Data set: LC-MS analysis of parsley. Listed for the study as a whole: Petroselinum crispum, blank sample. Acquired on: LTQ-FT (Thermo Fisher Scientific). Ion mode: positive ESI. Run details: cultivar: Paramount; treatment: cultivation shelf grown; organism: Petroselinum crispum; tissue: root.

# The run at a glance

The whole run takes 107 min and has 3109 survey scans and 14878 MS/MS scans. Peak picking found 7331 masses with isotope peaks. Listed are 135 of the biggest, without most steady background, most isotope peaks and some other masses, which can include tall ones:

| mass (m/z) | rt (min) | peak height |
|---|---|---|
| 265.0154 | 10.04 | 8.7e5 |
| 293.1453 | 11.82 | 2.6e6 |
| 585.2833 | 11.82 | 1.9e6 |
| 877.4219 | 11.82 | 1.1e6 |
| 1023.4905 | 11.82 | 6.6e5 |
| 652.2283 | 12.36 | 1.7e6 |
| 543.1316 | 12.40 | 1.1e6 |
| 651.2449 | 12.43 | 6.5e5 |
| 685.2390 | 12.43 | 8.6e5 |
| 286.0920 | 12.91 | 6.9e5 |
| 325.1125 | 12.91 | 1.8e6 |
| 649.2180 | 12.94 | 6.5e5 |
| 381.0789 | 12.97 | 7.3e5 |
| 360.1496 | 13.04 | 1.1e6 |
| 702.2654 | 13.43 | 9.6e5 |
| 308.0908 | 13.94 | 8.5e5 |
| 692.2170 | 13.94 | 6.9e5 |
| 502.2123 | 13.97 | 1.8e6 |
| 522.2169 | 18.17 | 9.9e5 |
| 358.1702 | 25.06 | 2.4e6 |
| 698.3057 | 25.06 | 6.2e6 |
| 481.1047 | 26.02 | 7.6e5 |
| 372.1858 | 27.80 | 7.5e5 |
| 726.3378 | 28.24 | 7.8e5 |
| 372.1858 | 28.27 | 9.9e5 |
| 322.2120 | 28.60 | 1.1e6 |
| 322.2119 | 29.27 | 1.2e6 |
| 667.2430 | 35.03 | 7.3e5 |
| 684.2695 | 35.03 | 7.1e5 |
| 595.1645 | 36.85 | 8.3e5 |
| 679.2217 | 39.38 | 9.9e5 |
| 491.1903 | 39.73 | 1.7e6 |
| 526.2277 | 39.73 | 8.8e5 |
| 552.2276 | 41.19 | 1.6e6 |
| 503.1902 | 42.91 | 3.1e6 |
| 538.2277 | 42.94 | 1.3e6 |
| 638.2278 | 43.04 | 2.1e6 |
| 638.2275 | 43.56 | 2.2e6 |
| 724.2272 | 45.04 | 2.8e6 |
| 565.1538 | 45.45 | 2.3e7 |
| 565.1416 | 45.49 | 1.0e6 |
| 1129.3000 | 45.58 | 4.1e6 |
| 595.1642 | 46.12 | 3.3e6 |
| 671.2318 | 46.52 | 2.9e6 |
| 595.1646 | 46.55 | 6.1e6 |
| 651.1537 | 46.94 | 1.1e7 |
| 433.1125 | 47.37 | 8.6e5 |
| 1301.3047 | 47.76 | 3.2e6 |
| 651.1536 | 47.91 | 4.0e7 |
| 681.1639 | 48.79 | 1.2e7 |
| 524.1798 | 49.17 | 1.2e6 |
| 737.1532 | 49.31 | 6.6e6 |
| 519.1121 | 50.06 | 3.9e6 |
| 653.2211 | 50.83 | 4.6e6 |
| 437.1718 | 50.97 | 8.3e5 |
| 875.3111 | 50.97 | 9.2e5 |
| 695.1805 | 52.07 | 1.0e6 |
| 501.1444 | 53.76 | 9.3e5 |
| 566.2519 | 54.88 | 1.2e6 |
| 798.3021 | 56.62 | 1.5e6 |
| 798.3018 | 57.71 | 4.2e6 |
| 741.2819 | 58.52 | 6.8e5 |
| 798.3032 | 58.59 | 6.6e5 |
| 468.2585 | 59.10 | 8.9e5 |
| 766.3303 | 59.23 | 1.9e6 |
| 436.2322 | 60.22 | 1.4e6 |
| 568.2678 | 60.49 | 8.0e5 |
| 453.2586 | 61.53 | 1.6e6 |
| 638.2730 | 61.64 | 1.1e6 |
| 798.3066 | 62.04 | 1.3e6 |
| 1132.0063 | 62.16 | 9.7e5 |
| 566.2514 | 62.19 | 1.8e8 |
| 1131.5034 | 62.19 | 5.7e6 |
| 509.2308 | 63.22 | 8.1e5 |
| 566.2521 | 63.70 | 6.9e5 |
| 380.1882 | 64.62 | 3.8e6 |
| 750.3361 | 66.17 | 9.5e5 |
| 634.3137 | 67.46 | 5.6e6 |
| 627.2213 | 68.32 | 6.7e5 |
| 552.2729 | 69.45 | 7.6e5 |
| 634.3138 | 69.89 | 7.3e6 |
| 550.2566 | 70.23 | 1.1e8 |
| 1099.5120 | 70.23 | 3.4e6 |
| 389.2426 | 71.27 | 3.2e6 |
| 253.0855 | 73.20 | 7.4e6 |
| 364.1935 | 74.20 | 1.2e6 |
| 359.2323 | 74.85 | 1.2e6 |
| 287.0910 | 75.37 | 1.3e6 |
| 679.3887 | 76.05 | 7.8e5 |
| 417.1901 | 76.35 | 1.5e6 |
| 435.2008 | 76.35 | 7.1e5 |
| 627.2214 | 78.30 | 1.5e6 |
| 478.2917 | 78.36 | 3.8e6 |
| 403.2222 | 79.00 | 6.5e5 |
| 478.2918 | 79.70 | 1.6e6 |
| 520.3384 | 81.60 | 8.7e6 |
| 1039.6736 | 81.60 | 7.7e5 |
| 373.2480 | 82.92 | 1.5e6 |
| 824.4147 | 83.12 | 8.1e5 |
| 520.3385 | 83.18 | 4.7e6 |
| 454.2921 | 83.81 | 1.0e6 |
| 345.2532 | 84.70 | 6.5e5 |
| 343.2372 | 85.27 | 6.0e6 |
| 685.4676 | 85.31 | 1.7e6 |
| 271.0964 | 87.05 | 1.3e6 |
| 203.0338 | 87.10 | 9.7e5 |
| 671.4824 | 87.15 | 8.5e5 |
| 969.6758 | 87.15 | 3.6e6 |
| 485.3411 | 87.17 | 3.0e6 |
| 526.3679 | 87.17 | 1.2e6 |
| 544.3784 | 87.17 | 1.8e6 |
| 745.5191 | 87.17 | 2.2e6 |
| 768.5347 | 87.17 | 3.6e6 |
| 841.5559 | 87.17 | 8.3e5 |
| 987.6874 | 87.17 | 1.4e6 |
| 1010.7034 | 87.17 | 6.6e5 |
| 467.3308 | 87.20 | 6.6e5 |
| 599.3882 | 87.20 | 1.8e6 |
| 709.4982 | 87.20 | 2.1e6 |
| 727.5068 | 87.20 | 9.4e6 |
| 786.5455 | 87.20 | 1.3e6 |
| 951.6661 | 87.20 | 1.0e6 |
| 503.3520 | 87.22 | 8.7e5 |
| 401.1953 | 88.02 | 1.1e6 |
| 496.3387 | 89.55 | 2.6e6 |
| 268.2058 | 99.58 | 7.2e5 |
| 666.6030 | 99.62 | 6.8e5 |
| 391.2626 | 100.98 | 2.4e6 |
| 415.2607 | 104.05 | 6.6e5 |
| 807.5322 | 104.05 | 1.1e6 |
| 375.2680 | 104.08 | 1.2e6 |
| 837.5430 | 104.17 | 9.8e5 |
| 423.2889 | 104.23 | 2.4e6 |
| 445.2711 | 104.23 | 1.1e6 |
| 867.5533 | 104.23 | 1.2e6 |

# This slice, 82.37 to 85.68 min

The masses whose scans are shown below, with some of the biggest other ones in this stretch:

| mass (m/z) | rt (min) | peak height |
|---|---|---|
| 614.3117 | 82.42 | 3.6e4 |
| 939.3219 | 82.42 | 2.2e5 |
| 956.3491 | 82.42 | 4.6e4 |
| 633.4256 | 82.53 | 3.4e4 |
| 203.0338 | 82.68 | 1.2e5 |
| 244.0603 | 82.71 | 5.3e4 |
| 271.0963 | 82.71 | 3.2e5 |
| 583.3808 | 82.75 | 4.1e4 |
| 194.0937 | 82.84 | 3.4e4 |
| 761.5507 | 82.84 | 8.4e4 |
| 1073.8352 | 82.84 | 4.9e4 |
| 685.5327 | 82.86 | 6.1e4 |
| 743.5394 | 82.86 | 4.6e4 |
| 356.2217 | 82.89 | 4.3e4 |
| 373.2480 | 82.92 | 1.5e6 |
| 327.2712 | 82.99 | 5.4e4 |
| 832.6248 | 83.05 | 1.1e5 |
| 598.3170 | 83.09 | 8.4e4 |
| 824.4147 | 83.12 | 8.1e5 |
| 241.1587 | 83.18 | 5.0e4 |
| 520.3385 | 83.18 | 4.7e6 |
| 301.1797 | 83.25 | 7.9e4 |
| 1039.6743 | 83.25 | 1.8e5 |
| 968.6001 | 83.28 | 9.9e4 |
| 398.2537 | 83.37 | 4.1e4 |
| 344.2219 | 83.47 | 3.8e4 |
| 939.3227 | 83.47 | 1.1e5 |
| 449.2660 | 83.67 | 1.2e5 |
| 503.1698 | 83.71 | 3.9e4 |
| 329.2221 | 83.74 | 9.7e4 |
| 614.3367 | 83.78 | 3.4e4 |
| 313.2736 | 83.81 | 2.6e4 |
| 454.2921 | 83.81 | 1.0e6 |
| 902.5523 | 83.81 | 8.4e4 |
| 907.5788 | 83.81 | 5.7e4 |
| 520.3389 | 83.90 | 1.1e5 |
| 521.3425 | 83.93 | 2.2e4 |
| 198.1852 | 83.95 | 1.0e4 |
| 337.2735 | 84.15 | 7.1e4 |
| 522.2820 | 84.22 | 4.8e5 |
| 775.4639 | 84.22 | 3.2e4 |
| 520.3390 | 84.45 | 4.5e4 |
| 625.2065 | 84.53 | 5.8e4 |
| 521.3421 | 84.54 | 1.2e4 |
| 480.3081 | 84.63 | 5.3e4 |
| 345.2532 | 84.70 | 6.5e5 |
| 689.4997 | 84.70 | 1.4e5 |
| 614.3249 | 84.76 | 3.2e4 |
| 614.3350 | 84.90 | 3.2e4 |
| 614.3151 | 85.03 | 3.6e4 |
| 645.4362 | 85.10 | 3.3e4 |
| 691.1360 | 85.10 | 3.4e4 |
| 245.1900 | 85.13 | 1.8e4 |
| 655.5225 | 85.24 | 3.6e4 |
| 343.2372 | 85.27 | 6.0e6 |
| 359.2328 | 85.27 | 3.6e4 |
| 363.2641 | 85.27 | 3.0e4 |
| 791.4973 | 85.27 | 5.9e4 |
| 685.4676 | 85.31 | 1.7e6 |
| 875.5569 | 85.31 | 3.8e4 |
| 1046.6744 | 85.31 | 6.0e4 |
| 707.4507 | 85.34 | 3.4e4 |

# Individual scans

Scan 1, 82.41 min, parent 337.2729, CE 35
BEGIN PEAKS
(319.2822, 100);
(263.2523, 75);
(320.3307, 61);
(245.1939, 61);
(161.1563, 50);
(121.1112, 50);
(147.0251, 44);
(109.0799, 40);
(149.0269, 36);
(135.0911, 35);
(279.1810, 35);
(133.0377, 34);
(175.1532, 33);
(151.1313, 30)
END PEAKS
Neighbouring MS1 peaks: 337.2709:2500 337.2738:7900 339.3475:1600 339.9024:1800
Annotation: Fragments with one fitting formula: 135.0911 C8H11N2+. No confident formula. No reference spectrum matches.

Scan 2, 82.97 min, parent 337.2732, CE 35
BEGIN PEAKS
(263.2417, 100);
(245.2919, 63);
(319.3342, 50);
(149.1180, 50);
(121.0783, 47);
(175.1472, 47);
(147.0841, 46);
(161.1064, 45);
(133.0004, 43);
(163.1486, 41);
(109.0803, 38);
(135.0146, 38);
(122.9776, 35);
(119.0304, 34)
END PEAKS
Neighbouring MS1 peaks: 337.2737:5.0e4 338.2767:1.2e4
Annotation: Ion formula probably C21H37O3+. Much of the strong signal is not assigned to this ion.

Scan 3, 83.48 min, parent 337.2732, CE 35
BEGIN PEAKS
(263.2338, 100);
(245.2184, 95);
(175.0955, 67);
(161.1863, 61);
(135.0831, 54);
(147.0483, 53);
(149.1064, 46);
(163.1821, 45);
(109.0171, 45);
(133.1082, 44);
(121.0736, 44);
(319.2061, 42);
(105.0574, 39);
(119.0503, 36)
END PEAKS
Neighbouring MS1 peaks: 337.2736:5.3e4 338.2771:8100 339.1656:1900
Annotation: Ion formula probably C21H37O3+. A better scan would help confirm this. Much of the strong signal is not assigned to this ion.

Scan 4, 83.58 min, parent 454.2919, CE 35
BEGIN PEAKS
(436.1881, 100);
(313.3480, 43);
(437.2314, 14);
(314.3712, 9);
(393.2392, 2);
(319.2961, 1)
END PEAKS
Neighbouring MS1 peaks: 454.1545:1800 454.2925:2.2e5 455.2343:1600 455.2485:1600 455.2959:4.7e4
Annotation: Ion formula probably C21H45NO7P+. Much of the strong signal is not assigned to this ion.

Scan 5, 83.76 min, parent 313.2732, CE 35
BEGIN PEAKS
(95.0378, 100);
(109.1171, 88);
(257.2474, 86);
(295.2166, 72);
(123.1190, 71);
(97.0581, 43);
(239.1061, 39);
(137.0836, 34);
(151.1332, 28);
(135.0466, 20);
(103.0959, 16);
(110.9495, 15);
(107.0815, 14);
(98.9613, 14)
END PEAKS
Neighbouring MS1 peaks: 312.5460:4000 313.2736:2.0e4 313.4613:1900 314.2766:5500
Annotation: Ion formula probably C19H37O3+. A better scan would help confirm this. Much of the strong signal is not assigned to this ion.

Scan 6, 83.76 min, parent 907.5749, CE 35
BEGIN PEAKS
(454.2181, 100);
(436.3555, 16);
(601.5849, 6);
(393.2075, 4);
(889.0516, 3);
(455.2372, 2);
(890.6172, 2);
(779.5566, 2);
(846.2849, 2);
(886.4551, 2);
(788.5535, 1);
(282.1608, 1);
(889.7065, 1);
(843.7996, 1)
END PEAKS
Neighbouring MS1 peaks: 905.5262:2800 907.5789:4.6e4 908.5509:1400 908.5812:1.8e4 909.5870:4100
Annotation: Ion formula probably C42H89N2O14P2+. Another ion of the same compound would help confirm this.

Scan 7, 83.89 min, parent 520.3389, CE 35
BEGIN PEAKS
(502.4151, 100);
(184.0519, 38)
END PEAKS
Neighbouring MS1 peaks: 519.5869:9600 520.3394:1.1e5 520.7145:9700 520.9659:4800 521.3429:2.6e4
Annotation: Ion formula probably C26H51NO7P+. A better scan would help confirm this. Much of the strong signal is not assigned to this ion.

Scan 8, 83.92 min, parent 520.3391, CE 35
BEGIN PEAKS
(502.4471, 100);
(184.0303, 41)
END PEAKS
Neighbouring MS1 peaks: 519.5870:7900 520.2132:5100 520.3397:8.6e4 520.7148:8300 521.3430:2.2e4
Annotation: Ion formula probably C26H51NO7P+. Much of the strong signal is not assigned to this ion.

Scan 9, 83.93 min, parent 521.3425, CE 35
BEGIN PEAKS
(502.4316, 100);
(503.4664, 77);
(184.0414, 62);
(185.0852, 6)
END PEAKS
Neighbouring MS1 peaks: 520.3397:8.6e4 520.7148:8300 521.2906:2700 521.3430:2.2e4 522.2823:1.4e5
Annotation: Ion formula probably C26H51NO7P+. What was isolated is the M+1 isotope of that ion. The spectrum may be mixed.

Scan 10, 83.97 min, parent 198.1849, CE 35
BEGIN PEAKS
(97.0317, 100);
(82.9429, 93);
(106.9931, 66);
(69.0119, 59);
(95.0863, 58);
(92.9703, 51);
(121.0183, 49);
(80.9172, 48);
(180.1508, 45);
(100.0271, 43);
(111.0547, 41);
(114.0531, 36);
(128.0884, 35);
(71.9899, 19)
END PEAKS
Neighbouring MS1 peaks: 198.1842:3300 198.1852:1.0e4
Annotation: Ion formula probably C12H24NO+. Much of the strong signal is not assigned to this ion.

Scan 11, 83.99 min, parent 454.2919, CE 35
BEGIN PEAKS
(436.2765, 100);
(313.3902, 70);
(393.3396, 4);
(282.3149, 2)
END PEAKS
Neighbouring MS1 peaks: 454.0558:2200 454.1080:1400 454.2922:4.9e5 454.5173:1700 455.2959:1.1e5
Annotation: Ion formula probably C21H45NO7P+. A better scan would help confirm this.

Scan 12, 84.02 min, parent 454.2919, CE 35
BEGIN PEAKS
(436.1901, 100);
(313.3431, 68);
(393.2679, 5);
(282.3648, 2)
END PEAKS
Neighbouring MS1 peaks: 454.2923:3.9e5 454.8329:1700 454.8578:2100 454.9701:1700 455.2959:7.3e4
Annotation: Ion formula probably C21H45NO7P+. Much of the strong signal is not assigned to this ion.

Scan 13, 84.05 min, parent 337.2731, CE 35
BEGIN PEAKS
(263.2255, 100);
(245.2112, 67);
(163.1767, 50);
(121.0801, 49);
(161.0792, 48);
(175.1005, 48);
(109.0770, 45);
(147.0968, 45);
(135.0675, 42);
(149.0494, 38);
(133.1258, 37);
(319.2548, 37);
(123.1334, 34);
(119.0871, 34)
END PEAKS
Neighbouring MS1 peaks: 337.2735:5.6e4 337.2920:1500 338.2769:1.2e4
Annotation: Ion formula probably C21H37O3+. A better scan would help confirm this. Much of the strong signal is not assigned to this ion.

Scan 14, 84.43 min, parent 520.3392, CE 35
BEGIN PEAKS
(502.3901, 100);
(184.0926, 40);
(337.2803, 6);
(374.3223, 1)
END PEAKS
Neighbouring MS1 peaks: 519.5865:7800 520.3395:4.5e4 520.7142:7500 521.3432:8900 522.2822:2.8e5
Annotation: Ion formula probably C26H51NO7P+. A better scan would help confirm this. Much of the strong signal is not assigned to this ion.

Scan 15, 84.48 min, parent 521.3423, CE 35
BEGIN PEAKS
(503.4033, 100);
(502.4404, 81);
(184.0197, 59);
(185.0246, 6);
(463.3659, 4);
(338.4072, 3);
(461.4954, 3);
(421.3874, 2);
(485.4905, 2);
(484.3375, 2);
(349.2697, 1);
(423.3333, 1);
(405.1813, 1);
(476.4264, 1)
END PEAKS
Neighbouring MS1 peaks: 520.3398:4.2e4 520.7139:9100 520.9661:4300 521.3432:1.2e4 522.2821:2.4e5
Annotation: Ion formula probably C26H51NO7P+. What was isolated is the M+1 isotope of that ion. The spectrum may be mixed.

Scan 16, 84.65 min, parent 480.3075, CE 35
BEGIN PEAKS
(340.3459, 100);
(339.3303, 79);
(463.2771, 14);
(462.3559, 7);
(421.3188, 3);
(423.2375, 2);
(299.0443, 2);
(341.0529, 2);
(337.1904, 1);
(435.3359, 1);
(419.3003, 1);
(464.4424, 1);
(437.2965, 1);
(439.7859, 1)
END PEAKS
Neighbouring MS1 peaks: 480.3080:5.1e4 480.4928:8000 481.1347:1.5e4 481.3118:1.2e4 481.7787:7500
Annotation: Ion formula probably C23H47NO7P+. A better scan would help confirm this. Much of the strong signal is not assigned to this ion.

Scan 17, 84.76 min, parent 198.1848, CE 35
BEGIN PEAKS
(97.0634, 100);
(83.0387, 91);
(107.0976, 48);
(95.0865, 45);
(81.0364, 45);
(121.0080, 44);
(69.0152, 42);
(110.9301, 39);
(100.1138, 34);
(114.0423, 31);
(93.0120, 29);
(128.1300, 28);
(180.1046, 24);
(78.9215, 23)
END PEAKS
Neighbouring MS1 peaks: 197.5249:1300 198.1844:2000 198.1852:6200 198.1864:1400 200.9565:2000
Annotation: Ion formula probably C12H24NO+. Much of the strong signal is not assigned to this ion.

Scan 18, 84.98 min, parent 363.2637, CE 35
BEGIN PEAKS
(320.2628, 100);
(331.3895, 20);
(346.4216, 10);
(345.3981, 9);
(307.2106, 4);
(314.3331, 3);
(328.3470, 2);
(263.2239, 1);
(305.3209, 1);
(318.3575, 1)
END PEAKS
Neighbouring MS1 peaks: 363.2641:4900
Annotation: Ion formula probably C21H35N2O3+. Much of the strong signal is not assigned to this ion.

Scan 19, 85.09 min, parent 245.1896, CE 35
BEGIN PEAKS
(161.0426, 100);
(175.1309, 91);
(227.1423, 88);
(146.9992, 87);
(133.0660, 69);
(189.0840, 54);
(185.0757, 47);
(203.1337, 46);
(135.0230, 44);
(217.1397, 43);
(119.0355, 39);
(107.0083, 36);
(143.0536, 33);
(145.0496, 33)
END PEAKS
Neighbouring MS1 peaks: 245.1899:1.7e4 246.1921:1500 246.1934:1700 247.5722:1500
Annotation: No confident formula. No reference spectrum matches.

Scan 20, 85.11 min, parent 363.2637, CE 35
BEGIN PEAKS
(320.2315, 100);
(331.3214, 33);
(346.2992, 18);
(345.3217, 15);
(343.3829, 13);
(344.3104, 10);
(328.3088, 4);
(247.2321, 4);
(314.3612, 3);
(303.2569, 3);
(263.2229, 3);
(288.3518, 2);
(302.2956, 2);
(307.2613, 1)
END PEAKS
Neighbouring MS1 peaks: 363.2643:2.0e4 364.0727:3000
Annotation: Ion formula probably C21H35N2O3+. A better scan would help confirm this.

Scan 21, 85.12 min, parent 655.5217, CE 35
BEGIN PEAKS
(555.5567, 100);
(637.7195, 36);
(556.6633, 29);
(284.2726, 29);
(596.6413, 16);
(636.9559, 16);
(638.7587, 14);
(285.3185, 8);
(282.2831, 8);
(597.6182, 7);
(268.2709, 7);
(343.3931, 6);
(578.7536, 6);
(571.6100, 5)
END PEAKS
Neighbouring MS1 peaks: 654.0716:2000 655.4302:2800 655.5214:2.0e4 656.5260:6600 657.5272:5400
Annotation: Reads as inorganic or metal-containing ion. Confidence 0.65.

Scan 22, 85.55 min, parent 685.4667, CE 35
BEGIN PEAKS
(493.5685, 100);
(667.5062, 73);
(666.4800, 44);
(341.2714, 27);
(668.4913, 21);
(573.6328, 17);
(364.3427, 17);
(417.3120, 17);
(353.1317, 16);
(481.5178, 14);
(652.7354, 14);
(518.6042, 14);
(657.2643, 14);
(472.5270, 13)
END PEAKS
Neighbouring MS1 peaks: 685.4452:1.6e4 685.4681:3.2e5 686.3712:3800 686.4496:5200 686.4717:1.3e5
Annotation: Ion formula probably C41H65O8+. A better scan would help confirm this. Much of the strong signal is not assigned to this ion.

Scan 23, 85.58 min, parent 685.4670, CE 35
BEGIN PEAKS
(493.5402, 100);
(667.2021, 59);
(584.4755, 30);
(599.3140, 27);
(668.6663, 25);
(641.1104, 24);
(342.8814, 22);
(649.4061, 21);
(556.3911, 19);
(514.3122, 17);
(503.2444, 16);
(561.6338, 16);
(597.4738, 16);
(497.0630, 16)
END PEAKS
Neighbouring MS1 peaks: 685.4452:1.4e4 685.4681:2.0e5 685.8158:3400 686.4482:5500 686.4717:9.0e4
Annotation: Ion formula probably C41H65O8+. A better scan would help confirm this. Much of the strong signal is not assigned to this ion.

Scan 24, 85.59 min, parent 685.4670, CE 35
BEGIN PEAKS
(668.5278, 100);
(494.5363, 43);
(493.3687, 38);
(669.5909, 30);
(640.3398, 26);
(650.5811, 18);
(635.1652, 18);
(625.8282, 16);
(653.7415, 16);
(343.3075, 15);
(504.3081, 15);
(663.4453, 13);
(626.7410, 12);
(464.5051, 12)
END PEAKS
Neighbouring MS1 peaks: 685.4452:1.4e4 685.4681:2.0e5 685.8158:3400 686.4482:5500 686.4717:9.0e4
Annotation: Ion formula probably C41H65O8+. Much of the strong signal is not assigned to this ion.

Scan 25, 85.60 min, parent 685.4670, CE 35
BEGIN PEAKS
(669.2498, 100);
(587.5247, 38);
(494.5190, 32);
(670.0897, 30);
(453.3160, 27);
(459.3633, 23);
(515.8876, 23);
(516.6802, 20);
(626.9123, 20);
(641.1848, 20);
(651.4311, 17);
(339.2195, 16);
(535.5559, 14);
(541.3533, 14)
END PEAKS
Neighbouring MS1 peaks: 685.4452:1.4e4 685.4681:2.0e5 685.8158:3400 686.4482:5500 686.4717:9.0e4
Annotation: Ion formula probably C41H65O8+. A better scan would help confirm this. Much of the strong signal is not assigned to this ion.

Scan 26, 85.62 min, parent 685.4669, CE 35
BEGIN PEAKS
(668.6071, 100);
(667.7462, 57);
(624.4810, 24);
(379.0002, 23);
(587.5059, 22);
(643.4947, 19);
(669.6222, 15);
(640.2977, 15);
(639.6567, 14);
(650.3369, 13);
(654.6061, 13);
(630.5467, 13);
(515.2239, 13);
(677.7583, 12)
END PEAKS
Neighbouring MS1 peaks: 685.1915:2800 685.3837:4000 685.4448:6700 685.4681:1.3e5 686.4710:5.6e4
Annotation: Ion formula probably C41H65O8+. A better scan would help confirm this. Much of the strong signal is not assigned to this ion.

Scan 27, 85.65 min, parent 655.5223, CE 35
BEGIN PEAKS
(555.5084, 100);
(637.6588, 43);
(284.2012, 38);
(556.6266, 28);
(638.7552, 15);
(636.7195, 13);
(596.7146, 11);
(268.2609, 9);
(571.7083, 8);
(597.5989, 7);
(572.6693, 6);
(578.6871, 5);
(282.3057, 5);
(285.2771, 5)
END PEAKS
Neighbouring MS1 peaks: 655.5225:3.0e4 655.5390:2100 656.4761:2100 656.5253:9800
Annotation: Reads as inorganic or metal-containing ion. Confidence 0.65.

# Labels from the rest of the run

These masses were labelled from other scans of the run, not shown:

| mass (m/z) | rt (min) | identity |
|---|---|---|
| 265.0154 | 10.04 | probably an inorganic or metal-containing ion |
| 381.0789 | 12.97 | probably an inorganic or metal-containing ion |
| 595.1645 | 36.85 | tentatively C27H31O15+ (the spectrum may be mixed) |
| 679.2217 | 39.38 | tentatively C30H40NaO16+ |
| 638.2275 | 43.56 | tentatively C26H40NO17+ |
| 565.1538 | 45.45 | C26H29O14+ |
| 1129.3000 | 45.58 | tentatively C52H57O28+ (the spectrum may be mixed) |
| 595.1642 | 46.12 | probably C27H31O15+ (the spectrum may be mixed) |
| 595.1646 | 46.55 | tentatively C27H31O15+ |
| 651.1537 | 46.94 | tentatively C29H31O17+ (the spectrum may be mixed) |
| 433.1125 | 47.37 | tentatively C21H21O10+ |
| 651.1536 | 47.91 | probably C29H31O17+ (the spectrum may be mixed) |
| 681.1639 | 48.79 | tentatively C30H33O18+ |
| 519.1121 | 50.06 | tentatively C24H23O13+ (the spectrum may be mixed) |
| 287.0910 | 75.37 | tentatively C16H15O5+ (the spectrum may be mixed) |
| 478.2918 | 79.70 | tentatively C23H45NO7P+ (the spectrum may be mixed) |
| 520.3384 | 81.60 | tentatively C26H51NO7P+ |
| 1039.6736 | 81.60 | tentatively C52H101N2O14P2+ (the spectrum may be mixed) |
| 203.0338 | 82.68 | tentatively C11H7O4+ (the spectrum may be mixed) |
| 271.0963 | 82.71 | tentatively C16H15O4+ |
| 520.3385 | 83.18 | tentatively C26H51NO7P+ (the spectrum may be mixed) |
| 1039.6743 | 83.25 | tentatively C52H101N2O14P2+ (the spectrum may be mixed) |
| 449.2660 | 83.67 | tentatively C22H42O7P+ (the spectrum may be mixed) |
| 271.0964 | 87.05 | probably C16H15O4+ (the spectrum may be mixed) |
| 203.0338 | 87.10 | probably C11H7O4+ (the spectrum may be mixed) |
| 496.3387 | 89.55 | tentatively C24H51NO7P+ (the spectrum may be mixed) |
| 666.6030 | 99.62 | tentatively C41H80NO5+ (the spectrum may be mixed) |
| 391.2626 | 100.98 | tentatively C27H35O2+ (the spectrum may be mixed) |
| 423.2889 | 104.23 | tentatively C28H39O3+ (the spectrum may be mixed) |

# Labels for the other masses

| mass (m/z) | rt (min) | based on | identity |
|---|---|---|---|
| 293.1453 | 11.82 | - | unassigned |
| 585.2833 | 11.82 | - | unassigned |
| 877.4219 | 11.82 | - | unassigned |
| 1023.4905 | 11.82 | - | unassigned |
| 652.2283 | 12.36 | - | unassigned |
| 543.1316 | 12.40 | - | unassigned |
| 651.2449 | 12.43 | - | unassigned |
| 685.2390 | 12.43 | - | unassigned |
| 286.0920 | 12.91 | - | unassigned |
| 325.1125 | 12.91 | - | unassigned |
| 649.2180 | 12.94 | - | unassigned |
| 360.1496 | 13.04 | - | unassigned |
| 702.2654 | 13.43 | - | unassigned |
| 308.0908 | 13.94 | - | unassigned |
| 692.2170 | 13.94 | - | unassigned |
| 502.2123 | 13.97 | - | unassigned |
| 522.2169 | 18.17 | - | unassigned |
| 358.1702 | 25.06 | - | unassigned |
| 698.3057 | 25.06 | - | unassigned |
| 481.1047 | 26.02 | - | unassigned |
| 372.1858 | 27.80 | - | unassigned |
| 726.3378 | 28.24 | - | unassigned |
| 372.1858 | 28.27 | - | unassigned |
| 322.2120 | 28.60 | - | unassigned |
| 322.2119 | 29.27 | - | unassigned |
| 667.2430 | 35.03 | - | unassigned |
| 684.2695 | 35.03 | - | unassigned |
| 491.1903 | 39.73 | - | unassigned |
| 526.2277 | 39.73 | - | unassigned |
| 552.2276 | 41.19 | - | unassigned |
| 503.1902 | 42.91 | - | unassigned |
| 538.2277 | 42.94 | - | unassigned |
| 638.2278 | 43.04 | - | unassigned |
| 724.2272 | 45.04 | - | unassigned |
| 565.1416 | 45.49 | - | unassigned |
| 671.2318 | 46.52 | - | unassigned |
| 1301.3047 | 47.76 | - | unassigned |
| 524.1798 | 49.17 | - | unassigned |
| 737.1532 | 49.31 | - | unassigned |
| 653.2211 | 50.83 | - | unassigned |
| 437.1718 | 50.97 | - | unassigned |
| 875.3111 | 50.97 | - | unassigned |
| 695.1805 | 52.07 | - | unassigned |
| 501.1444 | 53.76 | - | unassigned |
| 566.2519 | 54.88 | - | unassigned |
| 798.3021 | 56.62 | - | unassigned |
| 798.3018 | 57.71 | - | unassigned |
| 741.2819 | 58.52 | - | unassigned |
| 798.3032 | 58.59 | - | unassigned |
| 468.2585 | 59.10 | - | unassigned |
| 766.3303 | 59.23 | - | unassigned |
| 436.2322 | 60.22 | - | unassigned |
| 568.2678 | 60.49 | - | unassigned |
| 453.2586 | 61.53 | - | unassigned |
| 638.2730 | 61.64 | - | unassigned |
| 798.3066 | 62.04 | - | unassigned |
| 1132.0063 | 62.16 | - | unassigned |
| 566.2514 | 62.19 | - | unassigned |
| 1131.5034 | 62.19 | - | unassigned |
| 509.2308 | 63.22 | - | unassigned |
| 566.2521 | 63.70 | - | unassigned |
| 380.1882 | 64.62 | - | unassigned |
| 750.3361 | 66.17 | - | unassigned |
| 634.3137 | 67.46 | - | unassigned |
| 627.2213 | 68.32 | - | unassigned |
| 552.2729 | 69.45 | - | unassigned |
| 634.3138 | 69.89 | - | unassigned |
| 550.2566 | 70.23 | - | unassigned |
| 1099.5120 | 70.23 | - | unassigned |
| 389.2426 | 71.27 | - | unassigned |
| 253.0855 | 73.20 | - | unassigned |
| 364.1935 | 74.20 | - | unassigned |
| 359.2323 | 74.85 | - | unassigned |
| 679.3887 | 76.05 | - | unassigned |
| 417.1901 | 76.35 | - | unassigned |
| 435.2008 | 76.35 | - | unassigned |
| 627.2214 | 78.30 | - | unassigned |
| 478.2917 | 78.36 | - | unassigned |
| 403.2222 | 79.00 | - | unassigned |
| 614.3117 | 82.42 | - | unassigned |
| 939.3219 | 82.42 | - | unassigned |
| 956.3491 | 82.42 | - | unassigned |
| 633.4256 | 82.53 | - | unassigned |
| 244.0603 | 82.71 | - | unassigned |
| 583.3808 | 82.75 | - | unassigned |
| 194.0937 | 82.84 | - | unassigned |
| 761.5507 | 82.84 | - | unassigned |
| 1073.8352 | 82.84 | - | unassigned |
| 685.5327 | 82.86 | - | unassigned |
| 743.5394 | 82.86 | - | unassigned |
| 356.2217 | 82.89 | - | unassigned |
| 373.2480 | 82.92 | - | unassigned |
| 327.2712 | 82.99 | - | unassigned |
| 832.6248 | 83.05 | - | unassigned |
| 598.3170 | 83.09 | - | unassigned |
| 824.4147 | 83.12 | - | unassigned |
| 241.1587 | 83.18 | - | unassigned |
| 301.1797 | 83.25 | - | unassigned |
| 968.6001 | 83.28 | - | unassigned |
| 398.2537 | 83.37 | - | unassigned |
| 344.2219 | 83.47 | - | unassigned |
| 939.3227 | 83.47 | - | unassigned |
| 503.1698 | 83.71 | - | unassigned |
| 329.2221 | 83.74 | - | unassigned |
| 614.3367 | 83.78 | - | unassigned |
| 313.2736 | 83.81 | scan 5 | tentatively C19H37O3+ (the spectrum may be mixed) |
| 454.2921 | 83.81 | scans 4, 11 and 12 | tentatively C21H45NO7P+ (the spectrum may be mixed) |
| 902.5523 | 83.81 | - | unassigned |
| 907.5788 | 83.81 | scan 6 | tentatively C42H89N2O14P2+ |
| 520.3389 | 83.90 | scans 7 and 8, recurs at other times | tentatively C26H51NO7P+ (the spectrum may be mixed) (perhaps background, or a peak's tail) |
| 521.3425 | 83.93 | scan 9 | perhaps an isotope peak of C26H51NO7P+ |
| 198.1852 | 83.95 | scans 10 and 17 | tentatively C12H24NO+ (the spectrum may be mixed) |
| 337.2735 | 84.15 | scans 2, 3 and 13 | tentatively C21H37O3+ (the spectrum may be mixed) |
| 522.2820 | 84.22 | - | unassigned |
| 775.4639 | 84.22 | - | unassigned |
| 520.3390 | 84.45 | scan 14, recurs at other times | tentatively C26H51NO7P+ (the spectrum may be mixed) (perhaps background, or a peak's tail) |
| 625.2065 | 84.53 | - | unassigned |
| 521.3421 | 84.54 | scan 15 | perhaps an isotope peak of C26H51NO7P+ |
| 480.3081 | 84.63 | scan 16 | tentatively C23H47NO7P+ (the spectrum may be mixed) |
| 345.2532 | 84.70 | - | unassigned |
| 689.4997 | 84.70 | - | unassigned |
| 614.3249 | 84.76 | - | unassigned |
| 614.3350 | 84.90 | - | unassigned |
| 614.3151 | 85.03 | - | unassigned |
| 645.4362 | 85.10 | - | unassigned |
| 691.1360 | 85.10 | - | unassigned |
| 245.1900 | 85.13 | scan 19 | unassigned |
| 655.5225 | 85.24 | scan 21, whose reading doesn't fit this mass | unassigned |
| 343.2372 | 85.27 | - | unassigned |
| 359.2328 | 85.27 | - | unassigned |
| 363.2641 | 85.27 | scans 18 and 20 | tentatively C21H35N2O3+ (the spectrum may be mixed) |
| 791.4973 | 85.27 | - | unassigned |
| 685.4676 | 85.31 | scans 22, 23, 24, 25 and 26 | tentatively C41H65O8+ (the spectrum may be mixed) |
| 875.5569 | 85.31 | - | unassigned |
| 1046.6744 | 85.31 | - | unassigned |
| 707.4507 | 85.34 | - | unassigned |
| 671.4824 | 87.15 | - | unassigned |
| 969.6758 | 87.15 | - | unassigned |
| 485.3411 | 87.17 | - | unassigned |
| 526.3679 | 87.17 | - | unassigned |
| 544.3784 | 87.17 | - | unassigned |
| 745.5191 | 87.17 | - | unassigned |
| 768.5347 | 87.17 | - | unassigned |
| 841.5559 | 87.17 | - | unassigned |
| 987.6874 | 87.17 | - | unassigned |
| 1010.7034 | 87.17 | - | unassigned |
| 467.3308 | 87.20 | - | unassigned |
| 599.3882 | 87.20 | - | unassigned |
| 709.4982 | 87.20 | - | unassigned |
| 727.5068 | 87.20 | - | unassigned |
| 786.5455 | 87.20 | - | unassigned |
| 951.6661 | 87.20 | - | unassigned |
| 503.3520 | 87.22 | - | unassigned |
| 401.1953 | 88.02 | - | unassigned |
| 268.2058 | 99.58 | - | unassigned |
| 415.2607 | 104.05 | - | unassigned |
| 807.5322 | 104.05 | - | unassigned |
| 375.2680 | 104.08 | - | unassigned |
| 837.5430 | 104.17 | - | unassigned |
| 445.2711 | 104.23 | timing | probably [M+Na]+ of the molecule that gives 423.2889 (tentatively C28H38O3) |
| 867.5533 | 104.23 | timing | probably [2M+Na]+ of the molecule that gives 423.2889 (tentatively C28H38O3) |

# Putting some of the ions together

- At 104.23 min, 3 masses probably come from one molecule, C28H38O3: 423.2889 [M+H]+, 445.2711 [M+Na]+ and 867.5533 [2M+Na]+.